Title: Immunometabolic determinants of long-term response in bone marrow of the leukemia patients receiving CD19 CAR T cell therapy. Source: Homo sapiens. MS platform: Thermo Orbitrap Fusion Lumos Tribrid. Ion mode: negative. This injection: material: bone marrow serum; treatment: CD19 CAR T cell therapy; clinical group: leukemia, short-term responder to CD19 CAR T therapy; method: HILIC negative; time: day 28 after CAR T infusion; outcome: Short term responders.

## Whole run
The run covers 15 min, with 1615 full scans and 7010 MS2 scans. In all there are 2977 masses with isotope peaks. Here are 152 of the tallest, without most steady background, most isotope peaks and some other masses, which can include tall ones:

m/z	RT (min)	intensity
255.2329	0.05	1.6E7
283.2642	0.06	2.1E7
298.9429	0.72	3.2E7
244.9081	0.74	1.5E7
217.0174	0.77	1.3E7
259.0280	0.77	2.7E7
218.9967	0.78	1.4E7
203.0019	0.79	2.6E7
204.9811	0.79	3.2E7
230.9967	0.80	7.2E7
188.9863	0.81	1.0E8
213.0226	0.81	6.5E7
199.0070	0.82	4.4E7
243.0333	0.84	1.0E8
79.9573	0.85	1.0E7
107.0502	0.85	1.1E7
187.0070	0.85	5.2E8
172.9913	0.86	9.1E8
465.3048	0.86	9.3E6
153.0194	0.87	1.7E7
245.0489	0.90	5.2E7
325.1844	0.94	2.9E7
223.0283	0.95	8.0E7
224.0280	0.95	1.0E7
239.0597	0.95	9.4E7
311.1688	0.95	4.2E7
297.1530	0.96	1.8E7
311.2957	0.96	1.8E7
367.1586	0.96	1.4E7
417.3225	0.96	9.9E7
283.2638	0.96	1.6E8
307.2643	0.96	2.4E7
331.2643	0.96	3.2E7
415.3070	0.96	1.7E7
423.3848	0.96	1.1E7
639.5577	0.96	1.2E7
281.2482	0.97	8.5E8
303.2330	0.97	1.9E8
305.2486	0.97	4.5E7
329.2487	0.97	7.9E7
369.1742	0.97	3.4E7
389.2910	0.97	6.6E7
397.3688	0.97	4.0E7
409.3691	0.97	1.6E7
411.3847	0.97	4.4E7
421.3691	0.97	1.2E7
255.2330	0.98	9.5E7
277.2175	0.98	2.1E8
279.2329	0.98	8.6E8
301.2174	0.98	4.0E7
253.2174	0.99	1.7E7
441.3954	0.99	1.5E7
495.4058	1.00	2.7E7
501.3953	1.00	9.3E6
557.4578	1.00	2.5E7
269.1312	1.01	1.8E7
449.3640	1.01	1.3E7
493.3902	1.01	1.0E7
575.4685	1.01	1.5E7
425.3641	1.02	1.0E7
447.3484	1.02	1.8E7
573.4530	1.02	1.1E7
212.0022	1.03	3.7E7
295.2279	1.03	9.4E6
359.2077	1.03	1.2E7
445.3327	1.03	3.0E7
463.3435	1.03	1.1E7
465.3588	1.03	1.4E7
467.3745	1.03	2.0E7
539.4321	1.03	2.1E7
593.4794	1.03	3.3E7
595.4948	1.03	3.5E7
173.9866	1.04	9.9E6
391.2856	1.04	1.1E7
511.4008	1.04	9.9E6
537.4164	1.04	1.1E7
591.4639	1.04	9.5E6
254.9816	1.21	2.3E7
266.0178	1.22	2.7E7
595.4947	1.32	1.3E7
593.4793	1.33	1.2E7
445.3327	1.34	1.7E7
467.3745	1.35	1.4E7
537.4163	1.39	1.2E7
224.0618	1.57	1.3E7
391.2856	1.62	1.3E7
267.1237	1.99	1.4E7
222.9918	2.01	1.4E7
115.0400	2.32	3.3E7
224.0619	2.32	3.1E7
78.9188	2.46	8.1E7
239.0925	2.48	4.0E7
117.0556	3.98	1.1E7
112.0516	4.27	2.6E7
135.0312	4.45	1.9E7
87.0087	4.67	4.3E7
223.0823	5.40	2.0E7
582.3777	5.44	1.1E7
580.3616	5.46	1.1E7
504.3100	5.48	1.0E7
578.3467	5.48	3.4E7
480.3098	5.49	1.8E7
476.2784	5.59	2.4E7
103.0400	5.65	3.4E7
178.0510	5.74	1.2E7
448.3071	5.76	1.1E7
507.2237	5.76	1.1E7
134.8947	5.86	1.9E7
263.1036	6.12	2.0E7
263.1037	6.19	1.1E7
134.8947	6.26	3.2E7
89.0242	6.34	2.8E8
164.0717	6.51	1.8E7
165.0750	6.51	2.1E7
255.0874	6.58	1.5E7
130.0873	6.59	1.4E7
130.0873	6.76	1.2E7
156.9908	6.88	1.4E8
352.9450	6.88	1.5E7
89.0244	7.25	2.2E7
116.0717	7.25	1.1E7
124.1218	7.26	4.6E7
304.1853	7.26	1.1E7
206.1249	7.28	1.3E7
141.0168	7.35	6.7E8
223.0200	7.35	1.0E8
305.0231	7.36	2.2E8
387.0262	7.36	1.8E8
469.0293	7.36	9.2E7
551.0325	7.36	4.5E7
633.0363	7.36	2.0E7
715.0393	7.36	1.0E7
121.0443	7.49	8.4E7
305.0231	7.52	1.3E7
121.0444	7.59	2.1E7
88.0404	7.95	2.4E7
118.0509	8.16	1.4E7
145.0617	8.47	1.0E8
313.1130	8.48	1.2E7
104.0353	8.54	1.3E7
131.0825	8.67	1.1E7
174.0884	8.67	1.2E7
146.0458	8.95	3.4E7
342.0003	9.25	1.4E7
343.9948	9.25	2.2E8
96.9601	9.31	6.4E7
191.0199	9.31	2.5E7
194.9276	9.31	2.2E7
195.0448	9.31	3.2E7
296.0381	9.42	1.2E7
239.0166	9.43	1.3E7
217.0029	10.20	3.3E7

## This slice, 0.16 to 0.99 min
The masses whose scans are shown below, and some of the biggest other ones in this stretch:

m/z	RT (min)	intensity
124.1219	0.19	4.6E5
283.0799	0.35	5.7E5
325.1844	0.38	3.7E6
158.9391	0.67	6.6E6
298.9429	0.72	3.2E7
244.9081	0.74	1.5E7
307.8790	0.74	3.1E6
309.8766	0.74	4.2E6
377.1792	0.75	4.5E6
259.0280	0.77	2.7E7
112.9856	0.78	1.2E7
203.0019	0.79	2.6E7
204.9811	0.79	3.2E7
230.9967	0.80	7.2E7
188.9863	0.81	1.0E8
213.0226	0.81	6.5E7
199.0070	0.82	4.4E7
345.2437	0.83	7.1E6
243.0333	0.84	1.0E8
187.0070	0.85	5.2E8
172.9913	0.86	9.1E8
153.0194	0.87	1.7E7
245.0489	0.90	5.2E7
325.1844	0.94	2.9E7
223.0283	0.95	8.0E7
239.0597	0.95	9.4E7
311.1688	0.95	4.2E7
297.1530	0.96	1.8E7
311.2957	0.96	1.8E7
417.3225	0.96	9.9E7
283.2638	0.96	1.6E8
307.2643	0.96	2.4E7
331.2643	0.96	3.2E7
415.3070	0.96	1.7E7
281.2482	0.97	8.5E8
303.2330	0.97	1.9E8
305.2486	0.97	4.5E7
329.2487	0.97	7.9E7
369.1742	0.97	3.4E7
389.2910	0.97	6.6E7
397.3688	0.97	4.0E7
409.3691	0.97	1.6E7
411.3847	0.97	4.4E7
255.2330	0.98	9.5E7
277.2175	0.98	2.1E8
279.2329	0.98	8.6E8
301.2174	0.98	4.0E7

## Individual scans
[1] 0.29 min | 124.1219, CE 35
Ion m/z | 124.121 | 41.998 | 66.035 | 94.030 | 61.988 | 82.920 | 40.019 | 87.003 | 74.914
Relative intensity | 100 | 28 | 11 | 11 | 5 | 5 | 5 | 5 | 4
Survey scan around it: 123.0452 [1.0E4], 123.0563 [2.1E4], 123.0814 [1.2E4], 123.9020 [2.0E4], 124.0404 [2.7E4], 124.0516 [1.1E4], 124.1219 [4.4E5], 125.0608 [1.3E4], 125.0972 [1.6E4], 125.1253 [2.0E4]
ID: No annotation.

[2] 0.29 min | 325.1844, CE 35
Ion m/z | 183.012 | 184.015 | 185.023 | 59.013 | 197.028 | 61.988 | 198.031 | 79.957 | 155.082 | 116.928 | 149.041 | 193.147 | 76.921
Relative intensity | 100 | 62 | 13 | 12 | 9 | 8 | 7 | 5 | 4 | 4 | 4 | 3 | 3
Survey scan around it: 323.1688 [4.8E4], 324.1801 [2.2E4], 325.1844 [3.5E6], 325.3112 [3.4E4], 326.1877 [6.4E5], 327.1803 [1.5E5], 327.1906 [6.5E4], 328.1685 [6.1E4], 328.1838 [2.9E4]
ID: Ion C18H29O3S-, likely [M-H]- of C18H30O3S; structure open. This scan alone may not settle the call. (p = 0.92).
Structure candidates for C18H30O3S [M-H]-, most likely first: 4-dodecan-3-ylbenzenesulfonic acid, CCCCCCCCCC(CC)c1ccc(S(=O)(=O)O)cc1: 0.07; Dodecylbenzenesulfonic acid, CCCCCCCCCCCCc1ccc(S(=O)(=O)O)cc1: 0.06; 4-dodecan-2-ylbenzenesulfonic acid, CCCCCCCCCCC(C)c1ccc(S(=O)(=O)O)cc1: 0.05; not listed: 0.82
Assigned peaks: m/z 197.028 C9H9O3S- (C9H20 lost); m/z 183.012 C8H7O3S- (C10H22 lost); m/z 59.013 C2H3O2-

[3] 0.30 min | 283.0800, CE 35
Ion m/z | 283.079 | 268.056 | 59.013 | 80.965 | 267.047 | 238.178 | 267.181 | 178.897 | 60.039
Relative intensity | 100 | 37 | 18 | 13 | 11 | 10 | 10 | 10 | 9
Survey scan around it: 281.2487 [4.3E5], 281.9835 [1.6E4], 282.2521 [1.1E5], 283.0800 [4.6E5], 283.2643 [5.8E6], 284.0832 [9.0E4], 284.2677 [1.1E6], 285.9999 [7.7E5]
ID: Best ion formula, uncertain: C17H15O2S-. This scan alone may not settle the call. (p = 0.79) The spectrum may be mixed.
Assigned peaks: m/z 283.079 C17H15O2S- precursor; m/z 268.056 C16H12O2S-•; m/z 267.047 C16H11O2S- (CH4 lost); m/z 59.013 C2H3O2-

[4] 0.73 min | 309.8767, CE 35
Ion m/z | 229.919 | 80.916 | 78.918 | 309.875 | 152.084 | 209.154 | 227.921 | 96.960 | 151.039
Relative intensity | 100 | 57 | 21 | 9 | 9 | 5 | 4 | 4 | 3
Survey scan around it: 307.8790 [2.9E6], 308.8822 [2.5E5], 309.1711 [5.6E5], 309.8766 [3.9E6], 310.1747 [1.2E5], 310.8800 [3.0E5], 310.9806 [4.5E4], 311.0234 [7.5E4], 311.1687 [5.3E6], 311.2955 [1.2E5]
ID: Likely inorganic or metal-containing ion. (p = 0.80)

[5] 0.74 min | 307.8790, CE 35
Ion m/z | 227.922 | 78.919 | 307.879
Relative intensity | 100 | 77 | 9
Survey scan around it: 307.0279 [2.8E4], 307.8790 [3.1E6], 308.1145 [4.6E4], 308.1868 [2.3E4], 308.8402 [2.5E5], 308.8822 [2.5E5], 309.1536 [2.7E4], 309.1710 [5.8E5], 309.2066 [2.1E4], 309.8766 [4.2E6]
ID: Ion C8H4BrClNO3S-, likely [M-H]- of C8H5BrClNO3S; structure open. (p = 0.88).
Structure candidates for C8H5BrClNO3S [M-H]-, most likely first: 7-bromo-6-chloro-1H-indole-3-sulfonic acid, O=S(=O)(O)c1c[nH]c2c(Br)c(Cl)ccc12: 0.10; 5-bromo-6-chloro-1H-indole-3-sulfonic acid, O=S(=O)(O)c1c[nH]c2cc(Cl)c(Br)cc12: 0.04; not listed: 0.86
Assigned peaks: m/z 307.879 C8H4BrClNO3S- precursor; m/z 227.922 C8H4BrClN- (SO3 lost); m/z 78.919 Br-

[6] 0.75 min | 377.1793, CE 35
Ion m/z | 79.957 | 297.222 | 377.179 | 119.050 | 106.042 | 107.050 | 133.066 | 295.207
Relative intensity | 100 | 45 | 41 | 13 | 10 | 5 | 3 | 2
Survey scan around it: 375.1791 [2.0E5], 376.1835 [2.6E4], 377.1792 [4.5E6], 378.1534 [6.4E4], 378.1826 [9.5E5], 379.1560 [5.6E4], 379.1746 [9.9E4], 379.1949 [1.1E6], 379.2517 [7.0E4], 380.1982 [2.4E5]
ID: Best ion formula, uncertain: C21H29O4S-. (p = 0.73).
Assigned peaks: m/z 377.179 C21H29O4S- precursor; m/z 119.050 C8H7O-; m/z 107.050 C7H7O-; m/z 106.042 C7H6O-•

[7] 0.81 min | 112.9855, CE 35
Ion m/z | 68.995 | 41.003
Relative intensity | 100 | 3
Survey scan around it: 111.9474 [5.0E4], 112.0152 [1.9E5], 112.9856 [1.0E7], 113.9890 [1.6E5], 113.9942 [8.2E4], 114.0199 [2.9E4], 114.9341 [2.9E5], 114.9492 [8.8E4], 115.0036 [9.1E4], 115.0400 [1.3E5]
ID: [M-H]- of C2HF3O2; a weak lead is Trifluoroacetic acid, O=C(O)C(F)(F)F or something close to it. (p = 0.52).
Structure candidates for C2HF3O2 [M-H]-, most likely first: Trifluoroacetic acid, O=C(O)C(F)(F)F: 0.49; not listed: 0.51
Assigned peaks: m/z 68.995 CF3- (CO2 lost)

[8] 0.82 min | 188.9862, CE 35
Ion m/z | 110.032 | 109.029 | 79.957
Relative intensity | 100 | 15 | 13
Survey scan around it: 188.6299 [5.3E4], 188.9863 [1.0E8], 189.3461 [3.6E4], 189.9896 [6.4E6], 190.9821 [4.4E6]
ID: Ion C6H5O5S-, likely [M-H]- of C6H6O5S; structure open. Much of the strong signal is not assigned to this ion.

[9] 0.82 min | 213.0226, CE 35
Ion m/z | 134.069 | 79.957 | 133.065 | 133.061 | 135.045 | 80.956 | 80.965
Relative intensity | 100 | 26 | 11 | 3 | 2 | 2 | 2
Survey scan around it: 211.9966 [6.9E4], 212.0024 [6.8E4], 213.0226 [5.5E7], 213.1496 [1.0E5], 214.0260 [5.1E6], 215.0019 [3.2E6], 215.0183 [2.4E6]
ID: Ion formula C9H9O4S-; adduct and structure open. This scan alone may not settle the call. Much of the strong signal is not assigned to this ion.

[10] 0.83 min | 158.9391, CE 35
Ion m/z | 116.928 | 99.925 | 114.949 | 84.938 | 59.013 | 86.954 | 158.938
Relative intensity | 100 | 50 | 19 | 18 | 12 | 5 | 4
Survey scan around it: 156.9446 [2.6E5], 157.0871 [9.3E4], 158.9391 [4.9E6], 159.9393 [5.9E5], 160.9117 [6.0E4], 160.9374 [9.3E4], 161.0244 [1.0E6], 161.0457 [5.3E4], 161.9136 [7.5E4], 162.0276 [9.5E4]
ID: Likely inorganic or metal-containing ion. (p = 0.80)

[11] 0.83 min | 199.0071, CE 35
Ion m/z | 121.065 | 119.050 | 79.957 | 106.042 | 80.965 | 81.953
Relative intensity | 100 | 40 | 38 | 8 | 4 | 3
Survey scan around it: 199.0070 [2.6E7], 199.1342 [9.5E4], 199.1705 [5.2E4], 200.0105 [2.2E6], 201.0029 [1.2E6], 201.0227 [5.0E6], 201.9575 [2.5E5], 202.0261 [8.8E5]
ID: Ion C8H7O4S-, likely [M-H]- of C8H8O4S; structure open. Much of the strong signal is not assigned to this ion.

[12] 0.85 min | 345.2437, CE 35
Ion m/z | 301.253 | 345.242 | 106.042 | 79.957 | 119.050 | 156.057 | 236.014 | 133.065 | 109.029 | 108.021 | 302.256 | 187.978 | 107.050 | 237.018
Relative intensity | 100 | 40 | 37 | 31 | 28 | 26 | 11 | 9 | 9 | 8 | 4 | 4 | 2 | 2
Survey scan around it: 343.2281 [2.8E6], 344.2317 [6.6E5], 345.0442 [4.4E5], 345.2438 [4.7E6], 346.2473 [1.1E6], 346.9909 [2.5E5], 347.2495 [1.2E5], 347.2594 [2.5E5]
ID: [M-H]- of C22H34O3; a weak lead is Ginkgolic acid, CCCCCCC=CCCCCCCCc1cccc(O)c1C(=O)O or something close to it. (p = 0.51). Class: Benzene and substituted derivatives.
Assigned peaks: m/z 345.242 C22H33O3- precursor; m/z 301.253 C21H33O- (CO2 lost); m/z 156.057 C11H8O-•; m/z 133.065 C9H9O-; m/z 119.050 C8H7O-; m/z 109.029 C6H5O2-; m/z 106.042 C7H6O-•

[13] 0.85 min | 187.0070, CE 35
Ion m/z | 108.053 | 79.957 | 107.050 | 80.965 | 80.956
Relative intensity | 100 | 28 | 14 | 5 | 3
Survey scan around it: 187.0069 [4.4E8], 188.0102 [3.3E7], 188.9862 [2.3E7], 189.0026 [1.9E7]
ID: Ion formula C7H7O4S-; adduct and structure open. Much of the strong signal is not assigned to this ion.

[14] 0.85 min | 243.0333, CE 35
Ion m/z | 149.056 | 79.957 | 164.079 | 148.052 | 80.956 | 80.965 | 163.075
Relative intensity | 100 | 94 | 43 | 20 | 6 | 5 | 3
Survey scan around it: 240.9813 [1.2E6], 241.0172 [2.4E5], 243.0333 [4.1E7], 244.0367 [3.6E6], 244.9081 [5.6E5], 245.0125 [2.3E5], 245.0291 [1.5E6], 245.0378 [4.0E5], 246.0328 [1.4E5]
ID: Ion C10H11O5S-, likely [M-H]- of C10H12O5S; structure open. Much of the strong signal is not assigned to this ion.

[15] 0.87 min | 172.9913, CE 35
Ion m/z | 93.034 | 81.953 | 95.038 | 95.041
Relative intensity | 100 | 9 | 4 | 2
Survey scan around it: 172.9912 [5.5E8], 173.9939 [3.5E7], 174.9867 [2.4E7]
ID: [M-H]- of C6H6O4S, probably Phenylsulfate, O=S(=O)(O)Oc1ccccc1. This scan alone may not settle the call. (p = 0.84).
Structure candidates for C6H6O4S [M-H]-, most likely first: Phenylsulfate, O=S(=O)(O)Oc1ccccc1: 0.84; not listed: 0.16
Assigned peaks: m/z 93.034 C6H5O- (SO3 lost)

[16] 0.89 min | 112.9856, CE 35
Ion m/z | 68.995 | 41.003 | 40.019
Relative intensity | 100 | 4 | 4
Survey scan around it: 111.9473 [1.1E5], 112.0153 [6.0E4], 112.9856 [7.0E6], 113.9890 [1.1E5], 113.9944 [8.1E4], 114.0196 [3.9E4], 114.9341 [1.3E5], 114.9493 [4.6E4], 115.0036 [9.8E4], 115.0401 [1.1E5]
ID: [M-H]- of C2HF3O2; a weak lead is Trifluoroacetic acid, O=C(O)C(F)(F)F or something close to it. (p = 0.52).
Structure candidates for C2HF3O2 [M-H]-, most likely first: Trifluoroacetic acid, O=C(O)C(F)(F)F: 0.49; not listed: 0.51
Assigned peaks: m/z 68.995 CF3- (CO2 lost)

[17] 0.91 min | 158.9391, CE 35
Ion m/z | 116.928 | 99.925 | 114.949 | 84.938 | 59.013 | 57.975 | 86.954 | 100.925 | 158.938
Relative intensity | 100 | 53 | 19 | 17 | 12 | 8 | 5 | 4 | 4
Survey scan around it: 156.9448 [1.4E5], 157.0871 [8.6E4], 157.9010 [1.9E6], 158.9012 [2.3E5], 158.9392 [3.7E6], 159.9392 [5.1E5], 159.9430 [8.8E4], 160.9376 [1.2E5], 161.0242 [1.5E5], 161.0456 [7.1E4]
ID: Likely inorganic or metal-containing ion. (p = 0.80)

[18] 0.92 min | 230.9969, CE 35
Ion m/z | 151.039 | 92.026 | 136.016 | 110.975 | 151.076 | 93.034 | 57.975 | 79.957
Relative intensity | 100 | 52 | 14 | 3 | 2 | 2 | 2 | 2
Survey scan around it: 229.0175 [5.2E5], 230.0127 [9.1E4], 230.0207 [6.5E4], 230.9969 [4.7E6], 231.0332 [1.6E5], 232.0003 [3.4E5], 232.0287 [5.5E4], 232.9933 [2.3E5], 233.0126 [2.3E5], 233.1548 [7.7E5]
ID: [M-H]- of C8H8O6S; a weak lead is methyl-4-hydroxybenzoate O-sulfate, COC(=O)c1ccc(OS(=O)(=O)O)cc1 or something close to it. (p = 0.51).
Structure candidates for C8H8O6S [M-H]-, most likely first: methyl-4-hydroxybenzoate O-sulfate, COC(=O)c1ccc(OS(=O)(=O)O)cc1: 0.45; Vanillin-4-sulfate, COc1cc(C=O)ccc1OS(=O)(=O)O: 0.04; COC(=O)c1cccc(OS(=O)(=O)O)c1 (in silico): 0.03; not listed: 0.48
Assigned peaks: m/z 151.039 C8H7O3- (SO3 lost); m/z 136.016 C7H4O3-•; m/z 92.026 C6H4O-•

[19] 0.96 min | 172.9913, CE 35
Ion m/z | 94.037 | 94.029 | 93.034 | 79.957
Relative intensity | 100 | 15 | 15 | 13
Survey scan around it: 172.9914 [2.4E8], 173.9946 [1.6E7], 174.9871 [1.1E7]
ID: Losses from the precursor: SO3 to 93.034. Small ions: 93.034 C6H5O-.

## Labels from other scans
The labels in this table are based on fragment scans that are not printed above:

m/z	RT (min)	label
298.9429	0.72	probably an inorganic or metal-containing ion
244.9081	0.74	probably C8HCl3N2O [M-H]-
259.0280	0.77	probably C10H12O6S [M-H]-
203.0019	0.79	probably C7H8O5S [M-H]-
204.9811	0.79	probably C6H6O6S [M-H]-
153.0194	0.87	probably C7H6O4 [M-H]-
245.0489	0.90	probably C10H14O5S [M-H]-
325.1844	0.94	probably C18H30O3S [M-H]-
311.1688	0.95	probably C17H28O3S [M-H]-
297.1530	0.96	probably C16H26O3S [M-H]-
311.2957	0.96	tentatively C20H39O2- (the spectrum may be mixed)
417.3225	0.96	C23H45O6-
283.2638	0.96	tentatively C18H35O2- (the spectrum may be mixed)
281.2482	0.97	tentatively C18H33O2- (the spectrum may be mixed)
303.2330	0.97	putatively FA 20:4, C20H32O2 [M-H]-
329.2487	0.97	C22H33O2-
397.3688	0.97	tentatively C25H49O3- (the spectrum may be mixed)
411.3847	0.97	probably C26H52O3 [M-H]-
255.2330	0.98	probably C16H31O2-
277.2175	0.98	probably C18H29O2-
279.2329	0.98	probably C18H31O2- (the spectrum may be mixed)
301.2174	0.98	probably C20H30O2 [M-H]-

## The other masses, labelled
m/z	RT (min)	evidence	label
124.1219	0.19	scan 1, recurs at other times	no label (perhaps background, or a peak's tail)
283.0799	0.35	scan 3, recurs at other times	tentatively C17H15O2S- (the spectrum may be mixed) (perhaps background, or a peak's tail)
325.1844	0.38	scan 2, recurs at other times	probably C18H30O3S [M-H]- (perhaps background, or a peak's tail)
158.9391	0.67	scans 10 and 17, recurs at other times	probably an inorganic or metal-containing ion (perhaps background, or a peak's tail)
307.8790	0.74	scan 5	probably C8H5BrClNO3S [M-H]-
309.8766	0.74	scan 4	probably an inorganic or metal-containing ion
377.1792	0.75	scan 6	tentatively C21H29O4S-
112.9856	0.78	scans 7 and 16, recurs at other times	tentatively Trifluoroacetic acid or an isomer, C2HF3O2 [M-H]-, usually a lab contaminant (perhaps background, or a peak's tail)
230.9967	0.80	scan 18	tentatively methyl-4-hydroxybenzoate O-sulfate or an isomer, C8H8O6S [M-H]-
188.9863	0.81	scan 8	probably C6H6O5S [M-H]- (the spectrum may be mixed)
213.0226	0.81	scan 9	probably C9H9O4S- (the spectrum may be mixed)
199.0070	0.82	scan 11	probably C8H8O4S [M-H]- (the spectrum may be mixed)
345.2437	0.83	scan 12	tentatively Ginkgolic acid or an isomer, C22H34O3 [M-H]-
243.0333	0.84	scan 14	probably C10H12O5S [M-H]- (the spectrum may be mixed)
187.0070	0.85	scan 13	probably C7H7O4S- (the spectrum may be mixed)
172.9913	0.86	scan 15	likely Phenylsulfate, C6H6O4S [M-H]-
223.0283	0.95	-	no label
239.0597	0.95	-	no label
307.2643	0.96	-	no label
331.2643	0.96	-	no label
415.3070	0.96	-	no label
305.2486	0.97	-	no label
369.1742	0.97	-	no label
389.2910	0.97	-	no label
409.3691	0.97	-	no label